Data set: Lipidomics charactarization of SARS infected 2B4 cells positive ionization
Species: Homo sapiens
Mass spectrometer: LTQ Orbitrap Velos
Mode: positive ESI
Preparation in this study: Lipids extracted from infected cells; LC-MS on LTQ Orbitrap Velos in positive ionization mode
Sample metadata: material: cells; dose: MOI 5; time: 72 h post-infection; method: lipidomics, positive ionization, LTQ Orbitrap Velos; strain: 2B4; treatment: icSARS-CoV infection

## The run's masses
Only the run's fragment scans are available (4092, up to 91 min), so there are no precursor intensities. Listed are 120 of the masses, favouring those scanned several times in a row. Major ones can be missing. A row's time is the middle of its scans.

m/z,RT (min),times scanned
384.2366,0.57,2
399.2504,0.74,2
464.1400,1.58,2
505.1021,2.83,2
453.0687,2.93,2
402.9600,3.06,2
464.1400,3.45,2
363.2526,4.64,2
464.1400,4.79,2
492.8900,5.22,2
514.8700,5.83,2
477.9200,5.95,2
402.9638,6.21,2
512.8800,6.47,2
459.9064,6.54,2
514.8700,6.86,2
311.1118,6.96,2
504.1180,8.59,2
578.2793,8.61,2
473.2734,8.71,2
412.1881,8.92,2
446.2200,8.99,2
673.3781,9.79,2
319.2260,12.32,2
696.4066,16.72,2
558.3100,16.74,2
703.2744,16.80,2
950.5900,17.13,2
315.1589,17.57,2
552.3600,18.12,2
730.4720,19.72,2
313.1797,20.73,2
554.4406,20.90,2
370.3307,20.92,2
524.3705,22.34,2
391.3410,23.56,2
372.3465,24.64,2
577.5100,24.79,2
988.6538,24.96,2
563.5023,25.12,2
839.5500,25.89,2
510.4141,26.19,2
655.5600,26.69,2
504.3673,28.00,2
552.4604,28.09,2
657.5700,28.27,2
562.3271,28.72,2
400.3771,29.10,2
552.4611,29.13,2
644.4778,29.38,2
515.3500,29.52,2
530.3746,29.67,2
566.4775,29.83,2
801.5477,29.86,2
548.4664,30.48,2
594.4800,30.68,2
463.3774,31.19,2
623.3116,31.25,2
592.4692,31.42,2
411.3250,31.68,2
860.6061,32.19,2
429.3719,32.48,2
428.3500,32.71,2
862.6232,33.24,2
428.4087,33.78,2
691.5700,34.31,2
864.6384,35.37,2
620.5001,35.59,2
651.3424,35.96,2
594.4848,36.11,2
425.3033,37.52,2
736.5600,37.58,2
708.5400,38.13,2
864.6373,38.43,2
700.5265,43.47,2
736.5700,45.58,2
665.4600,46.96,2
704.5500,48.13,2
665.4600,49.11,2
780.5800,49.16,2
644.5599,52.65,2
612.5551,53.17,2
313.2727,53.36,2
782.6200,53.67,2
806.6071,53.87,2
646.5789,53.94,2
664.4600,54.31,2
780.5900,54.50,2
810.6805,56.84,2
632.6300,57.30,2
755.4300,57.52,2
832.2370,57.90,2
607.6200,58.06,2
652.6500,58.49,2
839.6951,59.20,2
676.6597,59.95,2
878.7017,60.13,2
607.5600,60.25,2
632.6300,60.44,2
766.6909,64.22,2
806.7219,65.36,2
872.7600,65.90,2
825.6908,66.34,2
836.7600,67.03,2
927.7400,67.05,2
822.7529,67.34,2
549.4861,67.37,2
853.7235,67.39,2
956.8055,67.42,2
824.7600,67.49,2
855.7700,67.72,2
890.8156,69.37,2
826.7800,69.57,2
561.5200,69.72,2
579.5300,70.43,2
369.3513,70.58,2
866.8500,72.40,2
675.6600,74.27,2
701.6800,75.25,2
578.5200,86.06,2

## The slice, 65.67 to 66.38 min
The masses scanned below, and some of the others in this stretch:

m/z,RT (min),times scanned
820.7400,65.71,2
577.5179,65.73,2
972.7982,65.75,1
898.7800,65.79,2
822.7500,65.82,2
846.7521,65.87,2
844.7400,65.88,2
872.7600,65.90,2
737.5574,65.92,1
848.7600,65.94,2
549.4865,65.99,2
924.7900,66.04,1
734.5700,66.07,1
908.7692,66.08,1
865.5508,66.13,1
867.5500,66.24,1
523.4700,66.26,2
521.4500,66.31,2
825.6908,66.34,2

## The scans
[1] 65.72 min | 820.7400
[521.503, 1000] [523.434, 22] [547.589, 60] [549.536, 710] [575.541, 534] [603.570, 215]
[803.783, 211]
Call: Composition C51H98NO6+; not identified further. A better scan would help confirm this.

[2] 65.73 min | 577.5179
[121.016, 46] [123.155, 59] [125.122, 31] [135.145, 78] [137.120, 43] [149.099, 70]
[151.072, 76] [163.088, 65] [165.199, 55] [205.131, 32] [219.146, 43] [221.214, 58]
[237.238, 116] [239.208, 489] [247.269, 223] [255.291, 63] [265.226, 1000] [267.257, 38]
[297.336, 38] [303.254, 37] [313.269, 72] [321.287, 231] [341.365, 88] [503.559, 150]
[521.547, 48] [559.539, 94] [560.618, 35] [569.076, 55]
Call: Composition C37H69O4+; not identified further. A better scan would help confirm this. Some main peaks are unassigned, so the spectrum may be mixed.

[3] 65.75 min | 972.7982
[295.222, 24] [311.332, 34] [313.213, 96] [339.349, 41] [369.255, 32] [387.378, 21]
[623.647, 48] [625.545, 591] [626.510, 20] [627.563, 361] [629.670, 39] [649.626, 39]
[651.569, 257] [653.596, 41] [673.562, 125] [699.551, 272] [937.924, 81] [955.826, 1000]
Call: Best ion formula, uncertain: C63H106NO6+.

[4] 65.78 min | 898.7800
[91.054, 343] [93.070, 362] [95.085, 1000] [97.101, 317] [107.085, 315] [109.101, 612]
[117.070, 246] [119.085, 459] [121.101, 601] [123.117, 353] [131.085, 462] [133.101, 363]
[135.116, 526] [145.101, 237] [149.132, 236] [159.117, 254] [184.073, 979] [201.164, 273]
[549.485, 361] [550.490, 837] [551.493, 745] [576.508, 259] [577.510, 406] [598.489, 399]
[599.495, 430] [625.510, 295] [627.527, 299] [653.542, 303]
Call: Low-mass fragments fit 159.117 C12H15+, 149.132 C11H17+, 145.101 C11H13+, 135.116 C10H15+, 133.101 C10H13+, 131.085 C10H11+, 123.117 C9H15+, 121.101 C9H13+, 119.085 C9H11+, 117.070 C9H9+, 109.101 C8H13+, 107.085 C8H11+, 97.101 C7H13+, 95.085 C7H11+, 93.070 C7H9+, 91.054 C7H7+. Often a marker: 91.054 (benzyl or tropylium); isomers are possible.

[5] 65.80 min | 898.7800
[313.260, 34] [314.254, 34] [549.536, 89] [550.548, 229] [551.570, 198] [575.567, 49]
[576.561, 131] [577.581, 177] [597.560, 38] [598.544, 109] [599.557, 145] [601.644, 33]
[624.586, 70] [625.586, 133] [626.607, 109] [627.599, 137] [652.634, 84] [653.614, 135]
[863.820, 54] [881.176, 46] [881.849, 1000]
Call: Best ion formula, uncertain: C57H104NO6+. A better scan would help confirm this.

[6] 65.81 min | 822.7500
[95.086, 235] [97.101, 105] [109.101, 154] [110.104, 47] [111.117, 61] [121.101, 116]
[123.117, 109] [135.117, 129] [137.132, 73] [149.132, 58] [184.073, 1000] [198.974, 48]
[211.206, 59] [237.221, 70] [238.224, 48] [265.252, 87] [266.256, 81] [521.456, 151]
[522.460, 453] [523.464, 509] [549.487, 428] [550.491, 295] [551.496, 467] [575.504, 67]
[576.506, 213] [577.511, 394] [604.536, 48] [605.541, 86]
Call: Low-mass fragments fit 149.132 C11H17+, 137.132 C10H17+, 135.117 C10H15+, 123.117 C9H15+, 121.101 C9H13+, 111.117 C8H15+, 109.101 C8H13+, 97.101 C7H13+, 95.086 C7H11+.

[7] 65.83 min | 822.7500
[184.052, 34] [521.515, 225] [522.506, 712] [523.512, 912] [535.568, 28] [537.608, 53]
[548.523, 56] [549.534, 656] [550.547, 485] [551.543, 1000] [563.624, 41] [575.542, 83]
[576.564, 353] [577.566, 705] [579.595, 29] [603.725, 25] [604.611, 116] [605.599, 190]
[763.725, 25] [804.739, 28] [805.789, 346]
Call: Best ion formula, uncertain: C51H100NO6+. A better scan would help confirm this.

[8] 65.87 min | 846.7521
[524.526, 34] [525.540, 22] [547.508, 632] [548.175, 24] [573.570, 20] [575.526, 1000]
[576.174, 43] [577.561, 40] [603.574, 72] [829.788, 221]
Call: C53H100NO6+; most likely C53H96O6 as [M+NH4]+. No structure assigned. Likely class: Glycerolipids. A better scan would help confirm this.
Assigned peaks: 575.526 = C34H71O6+; 547.508 = C36H67O3+

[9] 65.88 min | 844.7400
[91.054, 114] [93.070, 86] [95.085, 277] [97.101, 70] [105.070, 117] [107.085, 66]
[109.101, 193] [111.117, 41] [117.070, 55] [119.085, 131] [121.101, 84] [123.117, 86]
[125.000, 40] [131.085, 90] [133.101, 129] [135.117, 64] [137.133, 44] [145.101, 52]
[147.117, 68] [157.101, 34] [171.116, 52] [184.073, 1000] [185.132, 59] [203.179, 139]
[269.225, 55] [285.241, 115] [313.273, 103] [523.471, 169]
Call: Low-mass fragments fit 171.116 C13H15+, 147.117 C11H15+, 145.101 C11H13+, 135.117 C10H15+, 133.101 C10H13+, 131.085 C10H11+, 123.117 C9H15+, 121.101 C9H13+, 119.085 C9H11+, 117.070 C9H9+, 109.101 C8H13+, 107.085 C8H11+, 105.070 C8H9+, 97.101 C7H13+, 95.085 C7H11+, 93.070 C7H9+, 91.054 C7H7+.

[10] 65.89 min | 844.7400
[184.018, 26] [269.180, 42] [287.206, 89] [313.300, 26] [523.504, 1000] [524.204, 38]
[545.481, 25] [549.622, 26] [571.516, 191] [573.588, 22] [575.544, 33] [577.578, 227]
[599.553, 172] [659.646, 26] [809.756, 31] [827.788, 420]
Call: Composition C53H98NO6+; not identified further. A better scan would help confirm this.

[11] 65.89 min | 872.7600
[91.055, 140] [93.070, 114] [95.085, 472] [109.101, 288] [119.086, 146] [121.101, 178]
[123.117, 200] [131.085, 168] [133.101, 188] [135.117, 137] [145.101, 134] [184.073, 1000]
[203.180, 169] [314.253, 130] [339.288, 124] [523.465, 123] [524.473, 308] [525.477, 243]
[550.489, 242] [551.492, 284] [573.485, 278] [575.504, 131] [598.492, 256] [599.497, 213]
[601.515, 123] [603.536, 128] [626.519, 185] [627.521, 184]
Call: Low-mass fragments fit 145.101 C11H13+, 135.117 C10H15+, 133.101 C10H13+, 131.085 C10H11+, 123.117 C9H15+, 121.101 C9H13+, 119.086 C9H11+, 109.101 C8H13+, 95.085 C7H11+, 93.070 C7H9+, 91.055 C7H7+.

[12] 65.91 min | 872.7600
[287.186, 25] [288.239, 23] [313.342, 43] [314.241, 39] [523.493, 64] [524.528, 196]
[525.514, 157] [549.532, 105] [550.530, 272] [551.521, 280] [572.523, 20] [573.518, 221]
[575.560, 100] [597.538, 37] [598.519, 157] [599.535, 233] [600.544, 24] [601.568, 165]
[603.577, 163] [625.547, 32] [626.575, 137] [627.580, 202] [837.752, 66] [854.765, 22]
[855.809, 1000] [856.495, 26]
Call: Best ion formula, uncertain: C55H100NO6+. The selected precursor is its M+2 isotope peak.

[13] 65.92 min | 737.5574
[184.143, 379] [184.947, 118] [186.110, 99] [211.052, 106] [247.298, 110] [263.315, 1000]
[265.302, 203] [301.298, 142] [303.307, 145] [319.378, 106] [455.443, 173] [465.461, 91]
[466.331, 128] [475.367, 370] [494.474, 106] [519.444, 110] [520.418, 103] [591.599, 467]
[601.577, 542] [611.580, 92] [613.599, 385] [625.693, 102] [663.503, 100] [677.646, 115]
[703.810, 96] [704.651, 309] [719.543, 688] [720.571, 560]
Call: Best ion formula, uncertain: C42H78N2O6P+. A better scan would help confirm this.

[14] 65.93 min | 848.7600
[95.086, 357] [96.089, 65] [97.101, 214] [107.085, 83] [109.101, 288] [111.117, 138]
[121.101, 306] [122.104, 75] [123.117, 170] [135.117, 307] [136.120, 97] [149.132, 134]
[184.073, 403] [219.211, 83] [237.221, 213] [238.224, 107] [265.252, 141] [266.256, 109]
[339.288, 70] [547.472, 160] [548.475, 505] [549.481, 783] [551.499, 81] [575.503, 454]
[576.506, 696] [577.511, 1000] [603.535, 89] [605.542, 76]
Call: Low-mass fragments fit 149.132 C11H17+, 135.117 C10H15+, 123.117 C9H15+, 121.101 C9H13+, 111.117 C8H15+, 109.101 C8H13+, 107.085 C8H11+, 97.101 C7H13+, 95.086 C7H11+.

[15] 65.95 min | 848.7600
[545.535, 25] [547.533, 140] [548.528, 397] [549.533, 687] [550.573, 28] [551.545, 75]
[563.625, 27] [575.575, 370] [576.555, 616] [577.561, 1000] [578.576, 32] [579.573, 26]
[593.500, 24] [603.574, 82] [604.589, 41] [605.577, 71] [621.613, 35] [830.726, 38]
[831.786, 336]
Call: Best ion formula, uncertain: C53H100NO6+. The selected precursor is its M+2 isotope peak.

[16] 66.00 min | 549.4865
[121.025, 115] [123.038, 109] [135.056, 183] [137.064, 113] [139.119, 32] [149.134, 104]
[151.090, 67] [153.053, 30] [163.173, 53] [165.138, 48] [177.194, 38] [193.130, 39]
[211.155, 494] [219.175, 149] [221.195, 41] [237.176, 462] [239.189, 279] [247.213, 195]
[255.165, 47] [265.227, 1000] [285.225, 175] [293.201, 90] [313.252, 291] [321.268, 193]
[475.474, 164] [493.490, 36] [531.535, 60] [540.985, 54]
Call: Composition C35H65O4+; not identified further. A better scan would help confirm this. Some main peaks are unassigned, so the spectrum may be mixed.

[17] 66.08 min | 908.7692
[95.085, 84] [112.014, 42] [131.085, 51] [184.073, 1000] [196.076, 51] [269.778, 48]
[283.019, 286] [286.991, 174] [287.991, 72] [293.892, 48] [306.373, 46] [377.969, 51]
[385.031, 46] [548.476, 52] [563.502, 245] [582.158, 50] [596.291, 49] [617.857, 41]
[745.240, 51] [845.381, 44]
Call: Low-mass fragments fit 131.085 C10H11+, 95.085 C7H11+.

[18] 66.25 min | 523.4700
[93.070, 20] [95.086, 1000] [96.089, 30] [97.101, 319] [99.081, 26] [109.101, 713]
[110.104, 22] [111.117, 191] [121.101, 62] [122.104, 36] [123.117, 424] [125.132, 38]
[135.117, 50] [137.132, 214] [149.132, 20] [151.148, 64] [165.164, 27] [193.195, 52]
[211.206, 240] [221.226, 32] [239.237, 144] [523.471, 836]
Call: Best ion formula, uncertain: C33H63O4+.
Assigned peaks: 523.471 = C33H63O4+ precursor; 239.237 = C16H31O+; 211.206 = C14H27O+; 193.195 = C14H25+; 151.148 = C11H19+; 137.132 = C10H17+; 135.117 = C10H15+; 123.117 = C9H15+; 121.101 = C9H13+; 111.117 = C8H15+; 109.101 = C8H13+; 97.101 = C7H13+; 95.086 = C7H11+

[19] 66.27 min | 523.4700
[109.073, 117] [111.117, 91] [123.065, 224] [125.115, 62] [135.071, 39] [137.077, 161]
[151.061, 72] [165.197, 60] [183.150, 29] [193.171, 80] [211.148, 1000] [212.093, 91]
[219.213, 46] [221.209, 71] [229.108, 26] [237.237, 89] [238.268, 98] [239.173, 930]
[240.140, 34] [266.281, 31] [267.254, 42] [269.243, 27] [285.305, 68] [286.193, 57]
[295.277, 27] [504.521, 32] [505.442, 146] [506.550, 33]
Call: Composition C33H63O4+; not identified further. A better scan would help confirm this.

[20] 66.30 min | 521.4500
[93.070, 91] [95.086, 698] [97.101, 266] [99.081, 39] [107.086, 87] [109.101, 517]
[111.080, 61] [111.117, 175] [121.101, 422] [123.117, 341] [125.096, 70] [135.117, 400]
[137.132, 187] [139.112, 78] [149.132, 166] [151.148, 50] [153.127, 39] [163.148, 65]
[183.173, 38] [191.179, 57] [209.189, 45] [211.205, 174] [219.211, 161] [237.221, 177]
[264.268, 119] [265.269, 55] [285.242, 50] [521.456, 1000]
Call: Low-mass fragments fit 163.148 C12H19+, 153.127 C10H17O+, 151.148 C11H19+, 149.132 C11H17+, 139.112 C9H15O+, 137.132 C10H17+, 135.117 C10H15+, 125.096 C8H13O+, 123.117 C9H15+, 121.101 C9H13+, 111.117 C8H15+, 111.080 C7H11O+, 109.101 C8H13+, 107.086 C8H11+, 99.081 C6H11O+, 97.101 C7H13+, 95.086 C7H11+, 93.070 C7H9+. Ranked ion formulas (unconfirmed): C28H61N2O6+, score 0.08.

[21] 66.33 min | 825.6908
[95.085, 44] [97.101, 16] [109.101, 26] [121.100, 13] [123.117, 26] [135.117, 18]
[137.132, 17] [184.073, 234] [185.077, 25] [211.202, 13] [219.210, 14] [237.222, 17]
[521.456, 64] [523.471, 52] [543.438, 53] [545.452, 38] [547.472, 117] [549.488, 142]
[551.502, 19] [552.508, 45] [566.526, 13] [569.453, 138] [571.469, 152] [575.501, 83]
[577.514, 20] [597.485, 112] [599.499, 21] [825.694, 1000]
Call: Low-mass fragments fit 137.132 C10H17+, 135.117 C10H15+, 123.117 C9H15+, 121.100 C9H13+, 109.101 C8H13+, 97.101 C7H13+, 95.085 C7H11+.

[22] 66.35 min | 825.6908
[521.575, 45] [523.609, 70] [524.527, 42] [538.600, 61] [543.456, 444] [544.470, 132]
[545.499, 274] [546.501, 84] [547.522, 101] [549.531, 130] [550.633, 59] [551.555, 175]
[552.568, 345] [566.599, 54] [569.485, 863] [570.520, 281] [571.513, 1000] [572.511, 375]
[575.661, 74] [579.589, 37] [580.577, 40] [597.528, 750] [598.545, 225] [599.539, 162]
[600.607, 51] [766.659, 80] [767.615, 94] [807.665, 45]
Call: Composition C51H94NaO6+; not identified further. A better scan would help confirm this.

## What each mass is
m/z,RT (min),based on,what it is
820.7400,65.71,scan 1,probably C51H98NO6+
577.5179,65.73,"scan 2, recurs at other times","probably C37H69O4+ (the spectrum may be mixed) (perhaps background, or a peak's tail)"
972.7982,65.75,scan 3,tentatively C63H106NO6+
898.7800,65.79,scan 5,tentatively C57H104NO6+
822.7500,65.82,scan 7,tentatively C51H100NO6+
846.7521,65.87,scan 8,probably C53H96O6 [M+NH4]+
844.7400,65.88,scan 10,probably C53H98NO6+
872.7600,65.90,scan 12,perhaps an isotope peak of C55H100NO6+
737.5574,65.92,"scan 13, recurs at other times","tentatively C42H78N2O6P+ (perhaps background, or a peak's tail)"
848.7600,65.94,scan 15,perhaps an isotope peak of C53H100NO6+
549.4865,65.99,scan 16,probably C35H65O4+ (the spectrum may be mixed)
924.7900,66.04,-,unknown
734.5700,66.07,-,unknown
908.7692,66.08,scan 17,unknown
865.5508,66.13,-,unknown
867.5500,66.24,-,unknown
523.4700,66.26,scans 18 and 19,tentatively C33H63O4+
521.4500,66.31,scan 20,unknown
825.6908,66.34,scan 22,probably C51H94NaO6+